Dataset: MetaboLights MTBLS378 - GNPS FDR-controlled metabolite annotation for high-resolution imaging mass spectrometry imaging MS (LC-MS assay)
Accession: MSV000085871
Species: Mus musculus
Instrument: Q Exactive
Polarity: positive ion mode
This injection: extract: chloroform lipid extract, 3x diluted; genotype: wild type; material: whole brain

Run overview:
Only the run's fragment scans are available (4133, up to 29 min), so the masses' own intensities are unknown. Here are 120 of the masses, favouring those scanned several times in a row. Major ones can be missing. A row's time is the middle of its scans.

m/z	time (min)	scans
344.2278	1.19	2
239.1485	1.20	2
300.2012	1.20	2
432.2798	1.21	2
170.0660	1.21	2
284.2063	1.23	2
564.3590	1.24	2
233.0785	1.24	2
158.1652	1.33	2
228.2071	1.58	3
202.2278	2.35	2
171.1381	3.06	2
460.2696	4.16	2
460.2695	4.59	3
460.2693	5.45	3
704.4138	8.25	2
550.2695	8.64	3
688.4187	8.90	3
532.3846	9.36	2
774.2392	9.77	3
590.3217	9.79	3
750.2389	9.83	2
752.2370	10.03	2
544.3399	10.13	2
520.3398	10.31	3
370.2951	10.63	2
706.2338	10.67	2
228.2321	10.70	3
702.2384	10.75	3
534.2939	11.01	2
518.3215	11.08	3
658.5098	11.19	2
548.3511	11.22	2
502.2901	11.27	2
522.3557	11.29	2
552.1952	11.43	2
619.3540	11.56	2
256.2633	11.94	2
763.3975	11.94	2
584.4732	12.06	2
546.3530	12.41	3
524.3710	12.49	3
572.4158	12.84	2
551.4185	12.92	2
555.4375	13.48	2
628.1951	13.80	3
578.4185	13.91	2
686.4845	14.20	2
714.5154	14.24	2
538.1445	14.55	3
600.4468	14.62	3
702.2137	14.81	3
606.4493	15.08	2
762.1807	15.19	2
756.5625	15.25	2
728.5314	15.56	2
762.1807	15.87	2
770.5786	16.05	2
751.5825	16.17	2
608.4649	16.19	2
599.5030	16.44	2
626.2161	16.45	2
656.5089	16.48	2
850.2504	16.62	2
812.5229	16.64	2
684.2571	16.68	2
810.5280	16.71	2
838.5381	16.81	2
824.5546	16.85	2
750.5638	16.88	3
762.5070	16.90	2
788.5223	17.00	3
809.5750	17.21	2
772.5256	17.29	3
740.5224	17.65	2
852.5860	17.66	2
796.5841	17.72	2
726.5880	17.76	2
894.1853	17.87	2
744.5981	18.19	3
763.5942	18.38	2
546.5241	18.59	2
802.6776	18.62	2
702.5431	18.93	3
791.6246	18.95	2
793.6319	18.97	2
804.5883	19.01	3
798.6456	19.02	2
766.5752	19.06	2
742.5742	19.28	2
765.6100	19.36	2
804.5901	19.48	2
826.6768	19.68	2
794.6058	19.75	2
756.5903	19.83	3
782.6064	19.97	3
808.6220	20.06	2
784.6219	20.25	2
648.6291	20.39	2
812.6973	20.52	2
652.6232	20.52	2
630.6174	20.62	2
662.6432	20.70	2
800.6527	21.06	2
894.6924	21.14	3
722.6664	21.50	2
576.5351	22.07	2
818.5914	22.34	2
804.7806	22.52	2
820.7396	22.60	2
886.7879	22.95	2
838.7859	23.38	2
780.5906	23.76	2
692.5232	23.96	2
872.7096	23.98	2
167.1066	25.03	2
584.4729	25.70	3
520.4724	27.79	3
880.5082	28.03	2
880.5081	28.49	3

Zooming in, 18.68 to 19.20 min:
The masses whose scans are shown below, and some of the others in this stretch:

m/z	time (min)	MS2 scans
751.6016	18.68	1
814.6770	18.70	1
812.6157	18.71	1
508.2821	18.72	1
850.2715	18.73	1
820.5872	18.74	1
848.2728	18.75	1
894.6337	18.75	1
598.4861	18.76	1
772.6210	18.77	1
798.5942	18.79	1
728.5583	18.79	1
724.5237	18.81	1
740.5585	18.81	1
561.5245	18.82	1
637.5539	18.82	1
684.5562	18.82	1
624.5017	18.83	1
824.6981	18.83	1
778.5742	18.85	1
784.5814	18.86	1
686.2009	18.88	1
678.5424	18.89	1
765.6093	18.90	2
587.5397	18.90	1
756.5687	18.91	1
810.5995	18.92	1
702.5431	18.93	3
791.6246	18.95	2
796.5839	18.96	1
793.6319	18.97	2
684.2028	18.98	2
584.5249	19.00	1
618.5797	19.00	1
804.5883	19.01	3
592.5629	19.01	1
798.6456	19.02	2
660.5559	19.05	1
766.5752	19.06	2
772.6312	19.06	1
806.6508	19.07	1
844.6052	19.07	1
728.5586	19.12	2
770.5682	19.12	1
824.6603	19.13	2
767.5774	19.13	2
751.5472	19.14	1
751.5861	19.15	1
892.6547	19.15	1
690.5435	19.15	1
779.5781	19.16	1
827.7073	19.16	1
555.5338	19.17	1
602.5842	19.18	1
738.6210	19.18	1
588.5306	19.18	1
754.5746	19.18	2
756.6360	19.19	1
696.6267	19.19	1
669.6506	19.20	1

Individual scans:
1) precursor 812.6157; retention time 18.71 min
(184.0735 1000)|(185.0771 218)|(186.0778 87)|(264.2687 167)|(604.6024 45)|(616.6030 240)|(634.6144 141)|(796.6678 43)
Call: phosphatidylcholine; PC 38:3; C46H86NO8P; [M+H]+.
Peaks:
  m/z 264.2687 C18H34N+
  m/z 604.6024 C40H78NO2+
  m/z 616.6030 C41H78NO2+
  m/z 634.6144 C41H80NO3+

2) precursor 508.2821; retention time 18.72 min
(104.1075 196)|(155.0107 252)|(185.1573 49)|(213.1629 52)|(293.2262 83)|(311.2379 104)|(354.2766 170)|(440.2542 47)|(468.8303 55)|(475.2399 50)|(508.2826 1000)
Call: Tentative composition C27H43NO6P+. This ion alone may not settle the call.
Peaks:
  m/z 104.1075 C5H14NO+
  m/z 155.0107 C3H8O5P+
  m/z 293.2262 C22H29+
  m/z 311.2379 C22H31O+
  m/z 508.2826 C27H43NO6P+ (precursor)

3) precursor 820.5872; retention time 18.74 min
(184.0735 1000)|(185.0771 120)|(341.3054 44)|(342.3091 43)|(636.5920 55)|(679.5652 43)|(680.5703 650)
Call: Level 4: C47H83NO8P+.
Peaks:
  m/z 341.3054 C21H41O3+
  m/z 636.5920 C40H78NO4+

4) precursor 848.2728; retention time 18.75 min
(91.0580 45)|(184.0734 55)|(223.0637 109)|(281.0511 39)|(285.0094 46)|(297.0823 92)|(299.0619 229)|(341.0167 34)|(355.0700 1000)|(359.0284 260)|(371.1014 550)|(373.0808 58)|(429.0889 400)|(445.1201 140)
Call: Reads as siloxane background ion.

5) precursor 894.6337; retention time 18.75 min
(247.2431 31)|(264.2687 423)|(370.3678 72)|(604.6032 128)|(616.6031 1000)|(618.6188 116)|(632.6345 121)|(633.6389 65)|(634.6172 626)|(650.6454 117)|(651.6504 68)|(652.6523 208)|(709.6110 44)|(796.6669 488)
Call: Ion C47H92NO12S+, likely [M+H]+ of C47H91NO12S; structure open. Class: Sphingolipids.
Peaks:
  m/z 264.2687 C18H34N+
  m/z 370.3678 C23H48NO2+
  m/z 604.6032 C40H78NO2+
  m/z 616.6031 C41H78NO2+
  m/z 618.6188 C41H80NO2+
  m/z 632.6345 C42H82NO2+
  m/z 633.6389 C43H85S+
  m/z 650.6454 C42H84NO3+
  m/z 651.6504 C43H87OS+
  m/z 652.6523 C46H84O+•
  m/z 796.6669 C47H90NO8+ (H2O4S lost)

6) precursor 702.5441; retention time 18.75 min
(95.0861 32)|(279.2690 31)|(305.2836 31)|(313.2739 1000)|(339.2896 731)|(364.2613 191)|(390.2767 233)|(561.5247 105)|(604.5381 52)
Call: Ion C39H77NO7P+, likely [M+H]+ of C39H76NO7P; structure open.
Peaks:
  m/z 313.2739 C19H37O3+
  m/z 339.2896 C21H39O3+
  m/z 364.2613 C18H39NO4P+
  m/z 390.2767 C20H41NO4P+
  m/z 561.5247 C37H69O3+

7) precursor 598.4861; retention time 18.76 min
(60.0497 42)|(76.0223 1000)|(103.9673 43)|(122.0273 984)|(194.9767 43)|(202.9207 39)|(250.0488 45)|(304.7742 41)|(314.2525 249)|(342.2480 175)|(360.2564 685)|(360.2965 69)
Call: Ion C35H68NO4S+, likely [M+H]+ of C35H67NO4S; structure open. Class: Carboxylic acids and derivatives.
Peaks:
  m/z 76.0223 C2H6NS+
  m/z 122.0273 C3H8NO2S+
  m/z 314.2525 C18H36NOS+
  m/z 360.2564 C19H38NO3S+
Ranked candidates for C35H67NO4S [M+H]+:
  2-[di(hexadecanoyl)amino]-3-sulfanylpropanoic acid, CCCCCCCCCCCCCCCC(=O)N(C(=O)CCCCCCCCCCCCCCC)C(CS)C(=O)O: 0.21
  2-(hexadecanoylamino)-3-hexadecanoylsulfanylpropanoic acid, CCCCCCCCCCCCCCCC(=O)NC(CSC(=O)CCCCCCCCCCCCCCC)C(=O)O: 0.09
  something else: 0.70

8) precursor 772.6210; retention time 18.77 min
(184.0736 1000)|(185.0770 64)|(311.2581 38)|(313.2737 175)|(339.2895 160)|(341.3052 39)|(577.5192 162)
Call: ether phosphatidylcholine; PC O-36:2; C44H86NO7P; [M+H]+.
Peaks:
  m/z 313.2737 C19H37O3+
  m/z 339.2895 C21H39O3+
  m/z 577.5192 C37H69O4+

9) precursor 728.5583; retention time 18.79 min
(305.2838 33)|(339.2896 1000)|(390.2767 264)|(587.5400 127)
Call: Ion C41H79NO7P+, likely [M+H]+ of C41H78NO7P; structure open. Class: Glycerophospholipids.
Peaks:
  m/z 339.2896 C21H39O3+
  m/z 390.2767 C20H41NO4P+
  m/z 587.5400 C39H71O3+

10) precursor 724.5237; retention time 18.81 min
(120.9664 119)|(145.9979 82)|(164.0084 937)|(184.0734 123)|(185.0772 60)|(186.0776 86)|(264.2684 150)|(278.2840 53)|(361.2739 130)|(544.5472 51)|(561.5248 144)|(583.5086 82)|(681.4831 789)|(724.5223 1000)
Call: Composition C39H76NNaO7P+; not identified further.
Peaks:
  m/z 145.9979 C2H6NNaO3P+
  m/z 164.0084 C2H8NNaO4P+
  m/z 264.2684 C18H34N+
  m/z 278.2840 C19H36N+
  m/z 361.2739 C23H37O3+
  m/z 544.5472 C37H70NO+
  m/z 561.5248 C37H69O3+
  m/z 681.4831 C37H71NaO7P+ (C2H5N lost)
  m/z 724.5223 C39H76NNaO7P+ (precursor)

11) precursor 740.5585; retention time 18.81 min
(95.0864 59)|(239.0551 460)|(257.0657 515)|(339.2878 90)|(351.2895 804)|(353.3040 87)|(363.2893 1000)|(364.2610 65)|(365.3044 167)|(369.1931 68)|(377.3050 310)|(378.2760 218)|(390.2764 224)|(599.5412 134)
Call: Ion C42H79NO7P+, likely [M+H]+ of C42H78NO7P; structure open. Class: Glycerophospholipids.
Peaks:
  m/z 95.0864 C7H11+
  m/z 351.2895 C22H39O3+
  m/z 353.3040 C22H41O3+
  m/z 363.2893 C23H39O3+
  m/z 364.2610 C18H39NO4P+
  m/z 365.3044 C23H41O3+
  m/z 377.3050 C24H41O3+
  m/z 378.2760 C19H41NO4P+
  m/z 390.2764 C20H41NO4P+
  m/z 599.5412 C40H71O3+

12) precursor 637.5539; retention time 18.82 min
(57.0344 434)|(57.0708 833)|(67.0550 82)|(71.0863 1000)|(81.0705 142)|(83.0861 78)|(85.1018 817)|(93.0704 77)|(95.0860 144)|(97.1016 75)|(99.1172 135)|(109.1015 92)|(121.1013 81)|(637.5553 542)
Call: Small ions: 121.1013 C9H13+, 109.1015 C8H13+, 99.1172 C7H15+, 97.1016 C7H13+, 95.0860 C7H11+, 93.0704 C7H9+, 85.1018 C6H13+, 83.0861 C6H11+, 81.0705 C6H9+, 71.0863 C5H11+, 67.0550 C5H7+.

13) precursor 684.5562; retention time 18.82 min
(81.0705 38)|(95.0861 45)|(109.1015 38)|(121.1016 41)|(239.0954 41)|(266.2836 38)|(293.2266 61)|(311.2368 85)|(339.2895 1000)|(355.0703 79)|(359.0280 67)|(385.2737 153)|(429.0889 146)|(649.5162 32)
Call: Level 3: DG 18:1_22:6 | C43H70O5 | [M+NH4]+. Chain lengths come from the fragments; sn-positions and double-bond positions are open.
Peaks:
  m/z 95.0861 C7H11+
  m/z 121.1016 C9H13+
  m/z 293.2266 C22H29+
  m/z 311.2368 C22H31O+
  m/z 339.2895 C21H39O3+
  m/z 385.2737 C25H37O3+

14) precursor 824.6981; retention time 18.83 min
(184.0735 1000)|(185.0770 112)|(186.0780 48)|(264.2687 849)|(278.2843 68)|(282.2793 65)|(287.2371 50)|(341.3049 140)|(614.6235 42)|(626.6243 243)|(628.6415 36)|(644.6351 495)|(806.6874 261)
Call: Level 3: HexCer 18:1;O2/25:1 | C49H93NO8 | [M+H]+. Double-bond positions are not determined.
Peaks:
  m/z 264.2687 C18H34N+
  m/z 278.2843 C19H36N+
  m/z 282.2793 C18H36NO+
  m/z 287.2371 C20H31O+
  m/z 341.3049 C21H41O3+
  m/z 614.6235 C42H80NO+
  m/z 626.6243 C43H80NO+
  m/z 644.6351 C43H82NO2+
  m/z 806.6874 C49H92NO7+ (H2O lost)

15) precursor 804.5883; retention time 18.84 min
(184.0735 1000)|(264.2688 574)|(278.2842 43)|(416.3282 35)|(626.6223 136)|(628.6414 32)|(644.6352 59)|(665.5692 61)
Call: Composition C47H83NO7P+; not identified further. A better scan would help confirm this.
Peaks:
  m/z 264.2688 C18H34N+
  m/z 278.2842 C19H36N+
  m/z 626.6223 C43H80NO+

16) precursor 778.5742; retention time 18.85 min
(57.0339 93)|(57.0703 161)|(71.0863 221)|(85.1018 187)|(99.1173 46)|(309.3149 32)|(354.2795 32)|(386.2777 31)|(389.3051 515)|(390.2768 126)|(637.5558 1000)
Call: Lipid PE O-40:6 (C45H80NO7P, [M+H]+); chains and positions are not fixed.
Peaks:
  m/z 57.0339 C3H5O+
  m/z 57.0703 C4H9+
  m/z 71.0863 C5H11+
  m/z 85.1018 C6H13+
  m/z 99.1173 C7H15+
  m/z 389.3051 C25H41O3+
  m/z 390.2768 C20H41NO4P+
  m/z 637.5558 C43H73O3+

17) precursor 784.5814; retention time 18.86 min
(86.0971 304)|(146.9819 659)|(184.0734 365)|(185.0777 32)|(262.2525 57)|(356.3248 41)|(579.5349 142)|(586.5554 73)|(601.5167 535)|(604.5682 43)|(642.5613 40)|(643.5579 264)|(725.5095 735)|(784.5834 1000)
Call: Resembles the [M+Na]+ spectrum of PC 34:1 (m/z 782.5670); the precursor differs by +H2. Likely C42H84NO8P, observed as [M+Na]+. Probably two more hydrogens (a reduced form); the site is not known. Treat the relationship as a lead only.
Peaks:
  m/z 86.0971 C5H12N+
  m/z 146.9819 C2H5NaO4P+
  m/z 601.5167 C37H70NaO4+
  m/z 725.5095 C39H75NaO8P+ (C3H9N lost)
  m/z 784.5834 C42H84NNaO8P+ (precursor)

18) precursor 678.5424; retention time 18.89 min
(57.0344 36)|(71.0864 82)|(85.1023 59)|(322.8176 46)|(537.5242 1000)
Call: Composition C37H77NO7P+; not identified further.
Peaks:
  m/z 71.0864 C5H11+
  m/z 537.5242 C35H69O3+

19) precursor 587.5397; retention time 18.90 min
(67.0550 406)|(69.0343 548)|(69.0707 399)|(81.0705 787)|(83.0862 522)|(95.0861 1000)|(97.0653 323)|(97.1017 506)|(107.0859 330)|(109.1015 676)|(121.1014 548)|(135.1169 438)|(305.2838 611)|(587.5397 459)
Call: Tentative composition C39H71O3+. This ion alone may not settle the call.
Peaks:
  m/z 67.0550 C5H7+
  m/z 69.0343 C4H5O+
  m/z 69.0707 C5H9+
  m/z 81.0705 C6H9+
  m/z 83.0862 C6H11+
  m/z 95.0861 C7H11+
  m/z 97.0653 C6H9O+
  m/z 97.1017 C7H13+
  m/z 107.0859 C8H11+
  m/z 109.1015 C8H13+
  m/z 121.1014 C9H13+
  m/z 135.1169 C10H15+
  m/z 305.2838 C21H37O+
  m/z 587.5397 C39H71O3+ (precursor)

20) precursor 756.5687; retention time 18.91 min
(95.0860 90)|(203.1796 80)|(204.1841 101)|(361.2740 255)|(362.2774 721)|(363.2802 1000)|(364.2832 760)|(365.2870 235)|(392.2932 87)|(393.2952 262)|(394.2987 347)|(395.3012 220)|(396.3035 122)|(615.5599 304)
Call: Small ions: 95.0860 C7H11+.

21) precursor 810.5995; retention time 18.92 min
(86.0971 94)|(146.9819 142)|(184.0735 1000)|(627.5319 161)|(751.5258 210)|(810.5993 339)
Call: Composition C44H86NNaO8P+; not identified further.
Peaks:
  m/z 86.0971 C5H12N+
  m/z 146.9819 C2H5NaO4P+
  m/z 627.5319 C39H72NaO4+
  m/z 751.5258 C41H77NaO8P+ (C3H9N lost)
  m/z 810.5993 C44H86NNaO8P+ (precursor)

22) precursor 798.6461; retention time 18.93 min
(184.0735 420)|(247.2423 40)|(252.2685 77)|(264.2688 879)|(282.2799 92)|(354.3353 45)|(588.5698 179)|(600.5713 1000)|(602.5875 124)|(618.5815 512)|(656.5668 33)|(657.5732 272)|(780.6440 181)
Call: Losses from the precursor: C6H12O6 to 618.5815. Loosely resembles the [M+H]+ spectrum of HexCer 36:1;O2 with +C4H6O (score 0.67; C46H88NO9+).

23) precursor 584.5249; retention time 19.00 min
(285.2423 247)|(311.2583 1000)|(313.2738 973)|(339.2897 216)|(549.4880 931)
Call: The fragments point to diacylglycerol: DG 16:0_16:1, C35H66O5, [M+NH4]+.
Peaks:
  m/z 285.2423 C17H33O3+
  m/z 311.2583 C19H35O3+
  m/z 313.2738 C19H37O3+
  m/z 339.2897 C21H39O3+
  m/z 549.4880 C35H65O4+ (H2O + NH3 lost)

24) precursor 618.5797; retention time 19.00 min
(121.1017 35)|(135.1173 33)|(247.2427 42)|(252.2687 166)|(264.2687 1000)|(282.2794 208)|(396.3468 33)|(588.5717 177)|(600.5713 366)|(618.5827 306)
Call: [M+H]+ of Cer 18:1;O2/22:2, C40H75NO3 (rule-based lipid annotation).
Peaks:
  m/z 247.2427 C18H31+
  m/z 252.2687 C17H34N+
  m/z 264.2687 C18H34N+
  m/z 282.2794 C18H36NO+
  m/z 588.5717 C39H74NO2+ (CH2O lost)
  m/z 600.5713 C40H74NO2+ (H2O lost)
  m/z 618.5827 C40H76NO3+ (precursor)

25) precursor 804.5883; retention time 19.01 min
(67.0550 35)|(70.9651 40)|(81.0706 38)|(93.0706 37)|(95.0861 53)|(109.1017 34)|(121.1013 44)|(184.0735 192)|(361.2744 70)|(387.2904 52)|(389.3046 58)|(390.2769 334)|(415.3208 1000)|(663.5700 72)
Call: Composition C47H83NO7P+; not identified further. Class: Glycerophospholipids.
Peaks:
  m/z 95.0861 C7H11+
  m/z 121.1013 C9H13+
  m/z 361.2744 C23H37O3+
  m/z 387.2904 C25H39O3+
  m/z 389.3046 C25H41O3+
  m/z 390.2769 C20H41NO4P+
  m/z 415.3208 C27H43O3+

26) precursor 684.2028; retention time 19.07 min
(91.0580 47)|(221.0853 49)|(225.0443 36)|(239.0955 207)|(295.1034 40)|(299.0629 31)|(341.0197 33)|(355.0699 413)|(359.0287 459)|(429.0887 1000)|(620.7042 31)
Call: Reads as siloxane background ion.

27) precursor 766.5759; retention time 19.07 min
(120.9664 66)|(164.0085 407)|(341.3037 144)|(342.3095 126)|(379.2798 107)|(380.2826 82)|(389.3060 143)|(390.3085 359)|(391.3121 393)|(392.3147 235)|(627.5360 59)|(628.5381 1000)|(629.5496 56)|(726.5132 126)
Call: Tentative composition C44H81NO7P+.

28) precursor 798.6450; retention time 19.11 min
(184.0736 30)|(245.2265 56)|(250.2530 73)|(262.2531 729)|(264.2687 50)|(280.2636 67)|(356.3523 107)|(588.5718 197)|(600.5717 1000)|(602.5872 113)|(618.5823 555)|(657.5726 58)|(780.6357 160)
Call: Ion C46H88NO9+, likely [M+H]+ of C46H87NO9; structure open.
Peaks:
  m/z 245.2265 C18H29+
  m/z 250.2530 C17H32N+
  m/z 262.2531 C18H32N+
  m/z 264.2687 C18H34N+
  m/z 280.2636 C18H34NO+
  m/z 356.3523 C22H46NO2+
  m/z 588.5718 C39H74NO2+
  m/z 600.5717 C40H74NO2+
  m/z 602.5872 C40H76NO2+
  m/z 618.5823 C40H76NO3+
  m/z 780.6357 C46H86NO8+ (H2O lost)

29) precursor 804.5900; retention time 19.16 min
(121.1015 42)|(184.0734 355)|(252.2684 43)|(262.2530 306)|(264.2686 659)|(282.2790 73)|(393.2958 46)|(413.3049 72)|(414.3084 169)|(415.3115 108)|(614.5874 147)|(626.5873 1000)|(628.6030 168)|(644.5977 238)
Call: Tentative composition C47H83NO7P+. This ion alone may not settle the call.
Peaks:
  m/z 121.1015 C9H13+
  m/z 252.2684 C17H34N+
  m/z 262.2530 C18H32N+
  m/z 264.2686 C18H34N+
  m/z 282.2790 C18H36NO+
  m/z 614.5874 C41H76NO2+
  m/z 626.5873 C42H76NO2+
  m/z 628.6030 C42H78NO2+
  m/z 644.5977 C42H78NO3+

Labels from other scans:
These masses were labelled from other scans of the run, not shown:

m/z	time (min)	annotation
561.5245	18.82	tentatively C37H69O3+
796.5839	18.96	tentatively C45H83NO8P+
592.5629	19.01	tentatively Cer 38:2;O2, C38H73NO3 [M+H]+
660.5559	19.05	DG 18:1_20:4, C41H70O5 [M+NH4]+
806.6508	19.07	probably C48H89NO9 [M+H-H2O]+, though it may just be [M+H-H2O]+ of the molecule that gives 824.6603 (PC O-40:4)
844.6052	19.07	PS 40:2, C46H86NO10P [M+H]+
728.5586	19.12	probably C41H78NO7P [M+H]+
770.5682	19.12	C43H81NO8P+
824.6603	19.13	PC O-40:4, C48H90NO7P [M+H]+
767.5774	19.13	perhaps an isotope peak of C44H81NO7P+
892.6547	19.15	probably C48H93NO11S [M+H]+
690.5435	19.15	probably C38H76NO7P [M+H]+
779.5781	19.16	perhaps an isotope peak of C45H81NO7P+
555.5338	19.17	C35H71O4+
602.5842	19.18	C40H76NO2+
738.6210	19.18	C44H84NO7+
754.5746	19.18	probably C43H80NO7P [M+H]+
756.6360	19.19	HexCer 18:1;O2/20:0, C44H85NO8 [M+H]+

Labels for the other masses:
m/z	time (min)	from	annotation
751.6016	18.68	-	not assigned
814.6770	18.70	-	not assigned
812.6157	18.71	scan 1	PC 38:3, C46H86NO8P [M+H]+
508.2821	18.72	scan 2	tentatively C27H43NO6P+
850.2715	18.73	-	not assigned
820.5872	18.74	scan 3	C47H83NO8P+
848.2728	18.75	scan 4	probably a siloxane background ion
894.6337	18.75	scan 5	probably C47H91NO12S [M+H]+
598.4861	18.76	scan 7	probably C35H67NO4S [M+H]+
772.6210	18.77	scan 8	PC O-36:2, C44H86NO7P [M+H]+
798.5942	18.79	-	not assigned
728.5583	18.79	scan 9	probably C41H78NO7P [M+H]+
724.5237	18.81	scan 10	C39H76NNaO7P+
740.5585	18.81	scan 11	probably C42H78NO7P [M+H]+
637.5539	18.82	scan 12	not assigned
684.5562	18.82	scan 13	DG 18:1_22:6, C43H70O5 [M+NH4]+
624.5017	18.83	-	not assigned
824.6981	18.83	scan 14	HexCer 18:1;O2/25:1, C49H93NO8 [M+H]+
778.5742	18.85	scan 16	PE O-40:6, C45H80NO7P [M+H]+
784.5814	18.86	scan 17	probably C42H84NO8P [M+Na]+
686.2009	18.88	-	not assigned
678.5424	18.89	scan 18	C37H77NO7P+
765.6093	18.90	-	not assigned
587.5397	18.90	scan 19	tentatively C39H71O3+
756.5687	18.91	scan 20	not assigned
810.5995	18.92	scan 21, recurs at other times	C44H86NNaO8P+ (perhaps background, or a peak's tail)
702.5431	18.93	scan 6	probably C39H76NO7P [M+H]+
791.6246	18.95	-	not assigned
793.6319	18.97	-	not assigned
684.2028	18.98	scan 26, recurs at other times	probably a siloxane background ion (perhaps background, or a peak's tail)
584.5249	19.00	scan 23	DG 16:0_16:1, C35H66O5 [M+NH4]+
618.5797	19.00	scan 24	Cer 18:1;O2/22:2, C40H75NO3 [M+H]+
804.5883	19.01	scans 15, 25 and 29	probably C47H83NO7P+
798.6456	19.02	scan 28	probably C46H87NO9 [M+H]+
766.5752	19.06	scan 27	tentatively C44H81NO7P+
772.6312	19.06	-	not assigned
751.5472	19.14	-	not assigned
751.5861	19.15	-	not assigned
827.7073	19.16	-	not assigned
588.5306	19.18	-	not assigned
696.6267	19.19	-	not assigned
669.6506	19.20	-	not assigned